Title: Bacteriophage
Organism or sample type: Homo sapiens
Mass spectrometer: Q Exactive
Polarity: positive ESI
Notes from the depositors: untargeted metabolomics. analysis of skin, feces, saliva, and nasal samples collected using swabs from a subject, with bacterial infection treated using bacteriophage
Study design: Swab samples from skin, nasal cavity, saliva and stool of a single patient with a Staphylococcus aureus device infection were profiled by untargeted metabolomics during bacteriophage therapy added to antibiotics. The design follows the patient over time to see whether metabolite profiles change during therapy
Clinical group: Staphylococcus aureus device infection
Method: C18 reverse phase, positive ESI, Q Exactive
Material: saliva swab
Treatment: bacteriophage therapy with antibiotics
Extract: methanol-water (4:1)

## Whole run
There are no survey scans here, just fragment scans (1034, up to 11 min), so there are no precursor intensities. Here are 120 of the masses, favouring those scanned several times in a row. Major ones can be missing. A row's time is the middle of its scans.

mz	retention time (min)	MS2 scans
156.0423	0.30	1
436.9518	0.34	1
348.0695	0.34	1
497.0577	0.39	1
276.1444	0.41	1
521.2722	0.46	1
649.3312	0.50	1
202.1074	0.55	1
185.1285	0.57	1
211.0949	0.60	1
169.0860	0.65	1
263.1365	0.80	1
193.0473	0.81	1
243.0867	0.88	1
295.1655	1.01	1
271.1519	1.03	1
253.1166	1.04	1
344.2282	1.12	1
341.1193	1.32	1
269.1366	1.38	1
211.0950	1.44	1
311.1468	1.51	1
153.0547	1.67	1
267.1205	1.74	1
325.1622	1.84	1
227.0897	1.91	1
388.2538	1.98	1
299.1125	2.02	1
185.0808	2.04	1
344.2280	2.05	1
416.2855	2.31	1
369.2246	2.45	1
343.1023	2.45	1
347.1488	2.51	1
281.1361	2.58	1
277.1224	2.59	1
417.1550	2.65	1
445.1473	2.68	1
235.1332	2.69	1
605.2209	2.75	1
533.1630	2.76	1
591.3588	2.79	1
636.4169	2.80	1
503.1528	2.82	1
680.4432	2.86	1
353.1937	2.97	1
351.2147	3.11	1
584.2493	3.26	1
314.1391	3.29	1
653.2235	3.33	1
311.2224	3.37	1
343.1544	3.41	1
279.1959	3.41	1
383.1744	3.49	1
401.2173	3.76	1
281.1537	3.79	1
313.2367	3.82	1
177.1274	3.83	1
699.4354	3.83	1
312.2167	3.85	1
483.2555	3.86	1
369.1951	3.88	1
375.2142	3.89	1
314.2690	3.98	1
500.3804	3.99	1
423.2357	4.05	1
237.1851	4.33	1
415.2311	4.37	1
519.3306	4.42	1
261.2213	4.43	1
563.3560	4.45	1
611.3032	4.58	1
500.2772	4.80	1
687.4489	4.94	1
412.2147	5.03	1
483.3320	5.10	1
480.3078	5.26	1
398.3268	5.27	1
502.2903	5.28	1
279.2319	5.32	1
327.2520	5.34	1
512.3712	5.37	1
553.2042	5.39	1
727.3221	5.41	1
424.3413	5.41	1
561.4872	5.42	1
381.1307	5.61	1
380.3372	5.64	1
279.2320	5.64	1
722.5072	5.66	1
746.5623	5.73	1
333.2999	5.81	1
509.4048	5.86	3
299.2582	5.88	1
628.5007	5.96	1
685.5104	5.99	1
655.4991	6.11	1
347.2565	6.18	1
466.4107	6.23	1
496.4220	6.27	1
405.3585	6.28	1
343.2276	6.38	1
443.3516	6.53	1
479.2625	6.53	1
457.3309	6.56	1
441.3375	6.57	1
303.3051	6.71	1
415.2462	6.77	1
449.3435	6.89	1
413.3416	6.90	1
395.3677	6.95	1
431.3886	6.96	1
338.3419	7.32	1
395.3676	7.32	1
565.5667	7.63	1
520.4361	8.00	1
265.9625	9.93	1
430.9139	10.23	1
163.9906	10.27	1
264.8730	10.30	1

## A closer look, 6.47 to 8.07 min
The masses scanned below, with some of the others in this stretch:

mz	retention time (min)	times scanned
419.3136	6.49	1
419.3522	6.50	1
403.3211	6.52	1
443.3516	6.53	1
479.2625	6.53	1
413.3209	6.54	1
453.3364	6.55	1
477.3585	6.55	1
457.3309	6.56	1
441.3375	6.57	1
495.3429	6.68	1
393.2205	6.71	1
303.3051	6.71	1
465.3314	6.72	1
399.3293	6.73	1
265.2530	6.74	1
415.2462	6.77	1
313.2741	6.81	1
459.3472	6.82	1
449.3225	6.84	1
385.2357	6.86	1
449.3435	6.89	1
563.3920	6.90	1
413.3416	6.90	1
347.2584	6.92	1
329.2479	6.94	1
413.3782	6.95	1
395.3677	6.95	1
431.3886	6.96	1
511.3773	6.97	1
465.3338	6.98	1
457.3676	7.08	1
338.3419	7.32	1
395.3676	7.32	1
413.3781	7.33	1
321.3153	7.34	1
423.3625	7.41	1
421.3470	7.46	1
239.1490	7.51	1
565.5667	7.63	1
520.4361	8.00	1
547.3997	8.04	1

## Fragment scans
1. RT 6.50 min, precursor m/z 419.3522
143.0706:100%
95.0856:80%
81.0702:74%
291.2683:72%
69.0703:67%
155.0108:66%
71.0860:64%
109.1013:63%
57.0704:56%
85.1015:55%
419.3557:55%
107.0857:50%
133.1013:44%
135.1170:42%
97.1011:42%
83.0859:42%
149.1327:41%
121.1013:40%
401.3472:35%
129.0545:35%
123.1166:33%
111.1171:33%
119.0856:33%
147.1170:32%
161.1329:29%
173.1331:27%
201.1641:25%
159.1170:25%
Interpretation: The ion is C27H47O3+. (p = 1.00).
Assigned peaks:
57.0704 = C4H9+
69.0703 = C5H9+
71.0860 = C5H11+
81.0702 = C6H9+
83.0859 = C6H11+
85.1015 = C6H13+
95.0856 = C7H11+
97.1011 = C7H13+
107.0857 = C8H11+
109.1013 = C8H13+
111.1171 = C8H15+
119.0856 = C9H11+
121.1013 = C9H13+
123.1166 = C9H15+
129.0545 = C6H9O3+
133.1013 = C10H13+
135.1170 = C10H15+
143.0706 = C7H11O3+
147.1170 = C11H15+
149.1327 = C11H17+
159.1170 = C12H15+
161.1329 = C12H17+
173.1331 = C13H17+
201.1641 = C15H21+
291.2683 = C20H35O+
419.3557 = precursor

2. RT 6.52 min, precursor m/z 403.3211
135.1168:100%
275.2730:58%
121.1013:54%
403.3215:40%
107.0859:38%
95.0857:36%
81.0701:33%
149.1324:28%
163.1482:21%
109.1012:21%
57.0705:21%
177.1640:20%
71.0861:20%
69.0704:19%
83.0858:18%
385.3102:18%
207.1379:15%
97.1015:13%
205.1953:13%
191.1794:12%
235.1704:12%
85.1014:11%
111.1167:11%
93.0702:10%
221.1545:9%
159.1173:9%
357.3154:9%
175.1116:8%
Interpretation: The ion is C26H43O3+. (p = 0.98).
Assigned peaks:
57.0705 = C4H9+
69.0704 = C5H9+
71.0861 = C5H11+
81.0701 = C6H9+
83.0858 = C6H11+
85.1014 = C6H13+
93.0702 = C7H9+
95.0857 = C7H11+
97.1015 = C7H13+
107.0859 = C8H11+
109.1012 = C8H13+
111.1167 = C8H15+
121.1013 = C9H13+
135.1168 = C10H15+
149.1324 = C11H17+
159.1173 = C12H15+
163.1482 = C12H19+
175.1116 = C12H15O+
177.1640 = C13H21+
191.1794 = C14H23+
205.1953 = C15H25+
207.1379 = C13H19O2+
221.1545 = C14H21O2+
235.1704 = C15H23O2+
275.2730 = C20H35+
357.3154 = C25H41O+ (loss of CH2O2)
385.3102 = C26H41O2+ (loss of H2O)
403.3215 = precursor

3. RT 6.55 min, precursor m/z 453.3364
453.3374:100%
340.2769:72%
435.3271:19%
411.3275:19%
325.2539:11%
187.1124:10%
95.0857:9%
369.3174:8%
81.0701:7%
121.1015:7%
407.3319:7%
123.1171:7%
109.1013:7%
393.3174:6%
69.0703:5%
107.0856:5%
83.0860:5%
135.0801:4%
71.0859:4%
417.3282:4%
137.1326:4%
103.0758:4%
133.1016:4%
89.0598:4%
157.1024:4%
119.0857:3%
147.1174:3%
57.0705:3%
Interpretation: Tentative composition C30H45O3+. (p = 0.56).
Assigned peaks:
57.0705 = C4H9+
69.0703 = C5H9+
71.0859 = C5H11+
81.0701 = C6H9+
83.0860 = C6H11+
95.0857 = C7H11+
103.0758 = C5H11O2+
107.0856 = C8H11+
109.1013 = C8H13+
119.0857 = C9H11+
121.1015 = C9H13+
123.1171 = C9H15+
133.1016 = C10H13+
135.0801 = C9H11O+
137.1326 = C10H17+
147.1174 = C11H15+
187.1124 = C13H15O+
325.2539 = C23H33O+
340.2769 = C24H36O+•
407.3319 = C29H43O+ (loss of CH2O2)
411.3275 = C28H43O2+ (loss of C2H2O)
435.3271 = C30H43O2+ (loss of H2O)
453.3374 = precursor

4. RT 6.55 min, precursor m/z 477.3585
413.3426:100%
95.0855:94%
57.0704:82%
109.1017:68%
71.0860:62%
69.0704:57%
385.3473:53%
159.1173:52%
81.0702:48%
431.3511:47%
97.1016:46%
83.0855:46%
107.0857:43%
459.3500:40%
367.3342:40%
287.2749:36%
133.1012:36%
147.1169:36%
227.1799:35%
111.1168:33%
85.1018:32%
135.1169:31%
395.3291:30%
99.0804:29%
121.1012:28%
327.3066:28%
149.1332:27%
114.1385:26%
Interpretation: Tentative composition C29H49O5+. (p = 0.87).
Assigned peaks:
57.0704 = C4H9+
69.0704 = C5H9+
71.0860 = C5H11+
81.0702 = C6H9+
83.0855 = C6H11+
85.1018 = C6H13+
95.0855 = C7H11+
97.1016 = C7H13+
99.0804 = C6H11O+
107.0857 = C8H11+
109.1017 = C8H13+
111.1168 = C8H15+
121.1012 = C9H13+
133.1012 = C10H13+
135.1169 = C10H15+
147.1169 = C11H15+
149.1332 = C11H17+
159.1173 = C12H15+
227.1799 = C17H23+
385.3473 = C27H45O+ (loss of C2H4O4)
413.3426 = C28H45O2+ (loss of CH2O2 + H2O)
431.3511 = C28H47O3+ (loss of CH2O2)

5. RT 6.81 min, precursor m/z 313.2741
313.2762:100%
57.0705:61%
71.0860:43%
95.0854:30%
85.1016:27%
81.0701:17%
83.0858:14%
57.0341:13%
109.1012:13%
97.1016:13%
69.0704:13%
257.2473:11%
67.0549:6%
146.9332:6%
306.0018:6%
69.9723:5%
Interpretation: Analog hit: MG 14:0 | [M+H-H2O]+ | delta +28.0313 | +C2H4. Ion formula C19H37O3+. Reads as C2H4 more (chain two carbons longer, or two methyls). The link is tentative.
Assigned peaks:
57.0341 = C3H5O+
57.0705 = C4H9+
67.0549 = C5H7+
69.0704 = C5H9+
71.0860 = C5H11+
81.0701 = C6H9+
83.0858 = C6H11+
85.1016 = C6H13+
95.0854 = C7H11+
97.1016 = C7H13+
109.1012 = C8H13+
257.2473 = C16H33O2+ (loss of C3H4O)
313.2762 = precursor

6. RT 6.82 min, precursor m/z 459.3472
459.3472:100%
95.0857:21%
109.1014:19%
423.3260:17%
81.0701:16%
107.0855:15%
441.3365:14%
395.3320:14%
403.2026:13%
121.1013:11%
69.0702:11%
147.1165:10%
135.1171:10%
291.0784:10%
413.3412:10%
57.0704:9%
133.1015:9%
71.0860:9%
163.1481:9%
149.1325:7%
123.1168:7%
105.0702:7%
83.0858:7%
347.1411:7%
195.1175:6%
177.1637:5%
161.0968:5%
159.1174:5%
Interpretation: The ion is C29H47O4+. (p = 0.99).
Assigned peaks:
57.0704 = C4H9+
69.0702 = C5H9+
71.0860 = C5H11+
81.0701 = C6H9+
83.0858 = C6H11+
95.0857 = C7H11+
105.0702 = C8H9+
107.0855 = C8H11+
109.1014 = C8H13+
121.1013 = C9H13+
123.1168 = C9H15+
133.1015 = C10H13+
135.1171 = C10H15+
147.1165 = C11H15+
149.1325 = C11H17+
159.1174 = C12H15+
161.0968 = C11H13O+
163.1481 = C12H19+
177.1637 = C13H21+
195.1175 = C15H15+
395.3320 = C28H43O+ (loss of CH2O2 + H2O)
413.3412 = C28H45O2+ (loss of CH2O2)
423.3260 = C29H43O2+ (loss of 2 H2O)
441.3365 = C29H45O3+ (loss of H2O)
459.3472 = precursor

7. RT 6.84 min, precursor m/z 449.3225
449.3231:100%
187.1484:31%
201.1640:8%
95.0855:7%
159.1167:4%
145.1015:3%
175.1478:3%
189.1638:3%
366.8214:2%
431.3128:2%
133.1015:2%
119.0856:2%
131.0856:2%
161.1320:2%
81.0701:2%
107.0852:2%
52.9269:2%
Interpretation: Formula C22H44N2O7 ([M+H]+), rings plus double bonds: 2. No structure assigned.
Assigned peaks:
81.0701 = C6H9+
95.0855 = C7H11+
107.0852 = C8H11+
119.0856 = C9H11+
131.0856 = C10H11+
133.1015 = C10H13+
145.1015 = C11H13+
159.1167 = C12H15+
161.1320 = C12H17+
175.1478 = C13H19+
187.1484 = C14H19+
189.1638 = C14H21+
201.1640 = C15H21+
431.3128 = C22H43N2O6+ (loss of H2O)
449.3231 = precursor

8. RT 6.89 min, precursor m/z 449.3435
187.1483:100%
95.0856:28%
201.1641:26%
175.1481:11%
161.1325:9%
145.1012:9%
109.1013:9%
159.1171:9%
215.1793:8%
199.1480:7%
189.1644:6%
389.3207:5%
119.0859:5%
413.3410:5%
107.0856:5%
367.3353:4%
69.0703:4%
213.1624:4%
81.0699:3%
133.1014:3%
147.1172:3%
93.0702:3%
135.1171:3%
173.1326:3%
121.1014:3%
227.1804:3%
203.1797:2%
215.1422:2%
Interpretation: Formula only (level 4): ion C31H45O2+; adduct uncertain.
Assigned peaks:
69.0703 = C5H9+
95.0856 = C7H11+
107.0856 = C8H11+
109.1013 = C8H13+
119.0859 = C9H11+
145.1012 = C11H13+
159.1171 = C12H15+
161.1325 = C12H17+
175.1481 = C13H19+
187.1483 = C14H19+
189.1644 = C14H21+
199.1480 = C15H19+
201.1641 = C15H21+
215.1793 = C16H23+
367.3353 = C27H43+ (loss of C4H2O2)
389.3207 = C29H41+ (loss of C2H4O2)

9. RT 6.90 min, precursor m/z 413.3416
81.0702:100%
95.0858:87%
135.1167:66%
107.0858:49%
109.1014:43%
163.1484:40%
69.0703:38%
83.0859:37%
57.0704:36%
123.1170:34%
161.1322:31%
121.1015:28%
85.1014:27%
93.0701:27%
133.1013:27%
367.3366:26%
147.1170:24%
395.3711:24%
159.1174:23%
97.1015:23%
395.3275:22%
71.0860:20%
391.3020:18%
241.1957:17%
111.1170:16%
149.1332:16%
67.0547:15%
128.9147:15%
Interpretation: The ion is C28H45O2+. (p = 1.00).
Assigned peaks:
57.0704 = C4H9+
67.0547 = C5H7+
69.0703 = C5H9+
71.0860 = C5H11+
81.0702 = C6H9+
83.0859 = C6H11+
85.1014 = C6H13+
93.0701 = C7H9+
95.0858 = C7H11+
97.1015 = C7H13+
107.0858 = C8H11+
109.1014 = C8H13+
111.1170 = C8H15+
121.1015 = C9H13+
123.1170 = C9H15+
133.1013 = C10H13+
135.1167 = C10H15+
147.1170 = C11H15+
149.1332 = C11H17+
159.1174 = C12H15+
161.1322 = C12H17+
163.1484 = C12H19+
241.1957 = C18H25+
367.3366 = C27H43+ (loss of CH2O2)

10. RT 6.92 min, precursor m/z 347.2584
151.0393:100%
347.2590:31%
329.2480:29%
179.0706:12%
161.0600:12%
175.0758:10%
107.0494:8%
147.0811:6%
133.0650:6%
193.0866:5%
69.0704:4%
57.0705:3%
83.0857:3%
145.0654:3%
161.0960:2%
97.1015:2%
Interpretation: The ion is C22H35O3+. (p = 1.00).
Assigned peaks:
69.0704 = C5H9+
107.0494 = C7H7O+
133.0650 = C9H9O+
147.0811 = C10H11O+
151.0393 = C8H7O3+
161.0600 = C10H9O2+
175.0758 = C11H11O2+
179.0706 = C10H11O3+
193.0866 = C11H13O3+
329.2480 = C22H33O2+ (loss of H2O)
347.2590 = precursor

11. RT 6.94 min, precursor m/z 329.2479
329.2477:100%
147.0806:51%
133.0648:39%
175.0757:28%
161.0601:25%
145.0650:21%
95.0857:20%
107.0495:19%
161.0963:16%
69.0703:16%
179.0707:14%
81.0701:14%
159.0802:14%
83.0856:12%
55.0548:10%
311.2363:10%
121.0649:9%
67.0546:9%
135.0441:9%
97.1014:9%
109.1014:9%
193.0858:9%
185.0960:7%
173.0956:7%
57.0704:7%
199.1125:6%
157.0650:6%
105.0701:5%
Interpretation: The ion is C22H33O2+. (p = 1.00).
Assigned peaks:
55.0548 = C4H7+
57.0704 = C4H9+
67.0546 = C5H7+
69.0703 = C5H9+
81.0701 = C6H9+
83.0856 = C6H11+
95.0857 = C7H11+
97.1014 = C7H13+
105.0701 = C8H9+
107.0495 = C7H7O+
109.1014 = C8H13+
121.0649 = C8H9O+
133.0648 = C9H9O+
135.0441 = C8H7O2+
145.0650 = C10H9O+
147.0806 = C10H11O+
157.0650 = C11H9O+
159.0802 = C11H11O+
161.0601 = C10H9O2+
161.0963 = C11H13O+
173.0956 = C12H13O+
175.0757 = C11H11O2+
185.0960 = C13H13O+
199.1125 = C14H15O+
311.2363 = C22H31O+ (loss of H2O)
329.2477 = precursor

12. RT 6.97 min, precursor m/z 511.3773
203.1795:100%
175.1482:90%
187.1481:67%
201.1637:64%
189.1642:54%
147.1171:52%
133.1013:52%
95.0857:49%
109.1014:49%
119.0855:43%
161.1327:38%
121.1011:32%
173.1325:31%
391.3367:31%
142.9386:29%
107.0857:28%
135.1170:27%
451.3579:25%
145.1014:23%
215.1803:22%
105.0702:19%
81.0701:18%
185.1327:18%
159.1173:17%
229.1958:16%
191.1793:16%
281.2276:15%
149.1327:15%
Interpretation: The ion is C33H51O4+. (p = 1.00).
Assigned peaks:
81.0701 = C6H9+
95.0857 = C7H11+
105.0702 = C8H9+
107.0857 = C8H11+
109.1014 = C8H13+
119.0855 = C9H11+
121.1011 = C9H13+
133.1013 = C10H13+
135.1170 = C10H15+
145.1014 = C11H13+
147.1171 = C11H15+
149.1327 = C11H17+
159.1173 = C12H15+
161.1327 = C12H17+
173.1325 = C13H17+
175.1482 = C13H19+
185.1327 = C14H17+
187.1481 = C14H19+
189.1642 = C14H21+
191.1793 = C14H23+
201.1637 = C15H21+
203.1795 = C15H23+
215.1803 = C16H23+
229.1958 = C17H25+
281.2276 = C21H29+
391.3367 = C29H43+
451.3579 = C31H47O2+ (loss of C2H4O2)

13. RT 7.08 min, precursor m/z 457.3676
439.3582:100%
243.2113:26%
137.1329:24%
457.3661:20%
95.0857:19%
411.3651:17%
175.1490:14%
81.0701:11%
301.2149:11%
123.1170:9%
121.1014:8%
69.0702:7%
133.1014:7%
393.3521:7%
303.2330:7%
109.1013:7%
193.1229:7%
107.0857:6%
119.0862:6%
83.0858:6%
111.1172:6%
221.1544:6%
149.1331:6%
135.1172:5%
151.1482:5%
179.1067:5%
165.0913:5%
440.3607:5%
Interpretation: C30H49O3+; most likely C30H48O3 as [M+H]+. No structure assigned. (p = 0.97).
Assigned peaks:
69.0702 = C5H9+
81.0701 = C6H9+
83.0858 = C6H11+
95.0857 = C7H11+
107.0857 = C8H11+
109.1013 = C8H13+
111.1172 = C8H15+
119.0862 = C9H11+
121.1014 = C9H13+
123.1170 = C9H15+
133.1014 = C10H13+
135.1172 = C10H15+
137.1329 = C10H17+
149.1331 = C11H17+
151.1482 = C11H19+
165.0913 = C10H13O2+
175.1490 = C13H19+
179.1067 = C11H15O2+
193.1229 = C12H17O2+
221.1544 = C14H21O2+
243.2113 = C18H27+
303.2330 = C20H31O2+
393.3521 = C29H45+ (loss of CH2O2 + H2O)
439.3582 = C30H47O2+ (loss of H2O)
457.3661 = precursor

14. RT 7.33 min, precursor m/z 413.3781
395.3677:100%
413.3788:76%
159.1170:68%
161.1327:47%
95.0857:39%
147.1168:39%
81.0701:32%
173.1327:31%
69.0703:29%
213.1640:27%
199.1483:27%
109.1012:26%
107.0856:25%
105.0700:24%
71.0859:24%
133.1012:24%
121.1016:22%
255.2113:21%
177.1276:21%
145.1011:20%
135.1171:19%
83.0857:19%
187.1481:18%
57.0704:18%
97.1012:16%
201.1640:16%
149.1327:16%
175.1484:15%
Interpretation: The ion is C29H49O+. (p = 1.00). Class: Steroids and steroid derivatives.
Assigned peaks:
57.0704 = C4H9+
69.0703 = C5H9+
71.0859 = C5H11+
81.0701 = C6H9+
83.0857 = C6H11+
95.0857 = C7H11+
97.1012 = C7H13+
105.0700 = C8H9+
107.0856 = C8H11+
109.1012 = C8H13+
121.1016 = C9H13+
133.1012 = C10H13+
135.1171 = C10H15+
145.1011 = C11H13+
147.1168 = C11H15+
149.1327 = C11H17+
159.1170 = C12H15+
161.1327 = C12H17+
173.1327 = C13H17+
175.1484 = C13H19+
177.1276 = C12H17O+
187.1481 = C14H19+
199.1483 = C15H19+
201.1640 = C15H21+
213.1640 = C16H21+
255.2113 = C19H27+
395.3677 = C29H47+ (loss of H2O)
413.3788 = precursor

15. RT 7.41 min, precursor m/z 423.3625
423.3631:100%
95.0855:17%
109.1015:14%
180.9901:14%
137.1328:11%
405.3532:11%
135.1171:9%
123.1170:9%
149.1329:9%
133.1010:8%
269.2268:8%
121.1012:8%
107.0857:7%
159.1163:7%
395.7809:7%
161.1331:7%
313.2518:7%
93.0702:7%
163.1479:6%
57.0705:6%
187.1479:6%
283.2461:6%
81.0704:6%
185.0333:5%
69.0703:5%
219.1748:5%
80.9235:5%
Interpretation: The ion is C30H47O+. (p = 0.98).
Assigned peaks:
57.0705 = C4H9+
69.0703 = C5H9+
81.0704 = C6H9+
93.0702 = C7H9+
95.0855 = C7H11+
107.0857 = C8H11+
109.1015 = C8H13+
121.1012 = C9H13+
123.1170 = C9H15+
133.1010 = C10H13+
135.1171 = C10H15+
137.1328 = C10H17+
149.1329 = C11H17+
159.1163 = C12H15+
161.1331 = C12H17+
163.1479 = C12H19+
187.1479 = C14H19+
219.1748 = C15H23O+
269.2268 = C20H29+
313.2518 = C22H33O+
405.3532 = C30H45+ (loss of H2O)
423.3631 = precursor

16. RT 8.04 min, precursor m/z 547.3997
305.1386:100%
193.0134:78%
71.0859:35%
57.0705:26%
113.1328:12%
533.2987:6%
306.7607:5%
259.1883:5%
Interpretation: The ion is C33H55O6+. (p = 1.00).
Assigned peaks:
57.0705 = C4H9+
71.0859 = C5H11+
113.1328 = C8H17+
193.0134 = C9H5O5+
305.1386 = C17H21O5+

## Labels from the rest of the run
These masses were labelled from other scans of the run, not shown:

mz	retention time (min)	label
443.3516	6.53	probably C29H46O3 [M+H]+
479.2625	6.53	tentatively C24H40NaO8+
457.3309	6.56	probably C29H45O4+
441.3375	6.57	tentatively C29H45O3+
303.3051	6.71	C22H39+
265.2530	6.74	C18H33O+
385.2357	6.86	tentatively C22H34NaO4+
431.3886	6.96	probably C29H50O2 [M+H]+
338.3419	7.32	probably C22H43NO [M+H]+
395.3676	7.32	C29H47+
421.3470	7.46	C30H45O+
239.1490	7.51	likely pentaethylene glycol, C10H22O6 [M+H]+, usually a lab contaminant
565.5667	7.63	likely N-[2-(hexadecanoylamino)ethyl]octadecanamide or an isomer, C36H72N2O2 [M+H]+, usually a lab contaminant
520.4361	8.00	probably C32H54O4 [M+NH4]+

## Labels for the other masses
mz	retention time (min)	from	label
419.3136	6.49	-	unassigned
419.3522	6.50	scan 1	C27H47O3+
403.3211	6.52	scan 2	C26H43O3+
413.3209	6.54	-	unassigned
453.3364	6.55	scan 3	tentatively C30H45O3+
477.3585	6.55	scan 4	tentatively C29H49O5+
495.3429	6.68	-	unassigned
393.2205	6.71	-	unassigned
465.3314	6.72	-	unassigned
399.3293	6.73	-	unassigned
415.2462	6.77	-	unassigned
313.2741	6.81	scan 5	C19H37O3+
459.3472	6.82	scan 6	C29H47O4+
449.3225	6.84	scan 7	probably C22H44N2O7 [M+H]+
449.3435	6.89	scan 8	C31H45O2+
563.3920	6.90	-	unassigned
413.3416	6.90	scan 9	C28H45O2+
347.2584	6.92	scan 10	C22H35O3+
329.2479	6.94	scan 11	C22H33O2+
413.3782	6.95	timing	probably [M+H-H2O]+ of the molecule that gives 431.3886 (C29H50O2)
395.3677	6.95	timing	probably [M+H-2H2O]+ of the molecule that gives 431.3886 (C29H50O2)
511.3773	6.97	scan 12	C33H51O4+
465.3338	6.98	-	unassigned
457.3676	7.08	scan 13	probably C30H48O3 [M+H]+
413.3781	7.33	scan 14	C29H49O+
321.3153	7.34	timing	probably [M+H-NH3]+ of the molecule that gives 338.3419 (C22H43NO)
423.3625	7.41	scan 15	C30H47O+
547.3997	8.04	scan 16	C33H55O6+

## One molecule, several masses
- At 6.96 min, 3 masses probably come from one molecule, C29H50O2: 431.3886 [M+H]+, 413.3782 [M+H-H2O]+ and 395.3677 [M+H-2H2O]+.
- At 7.32 min, 2 masses probably come from one molecule, C22H43NO: 338.3419 [M+H]+ and 321.3153 [M+H-NH3]+.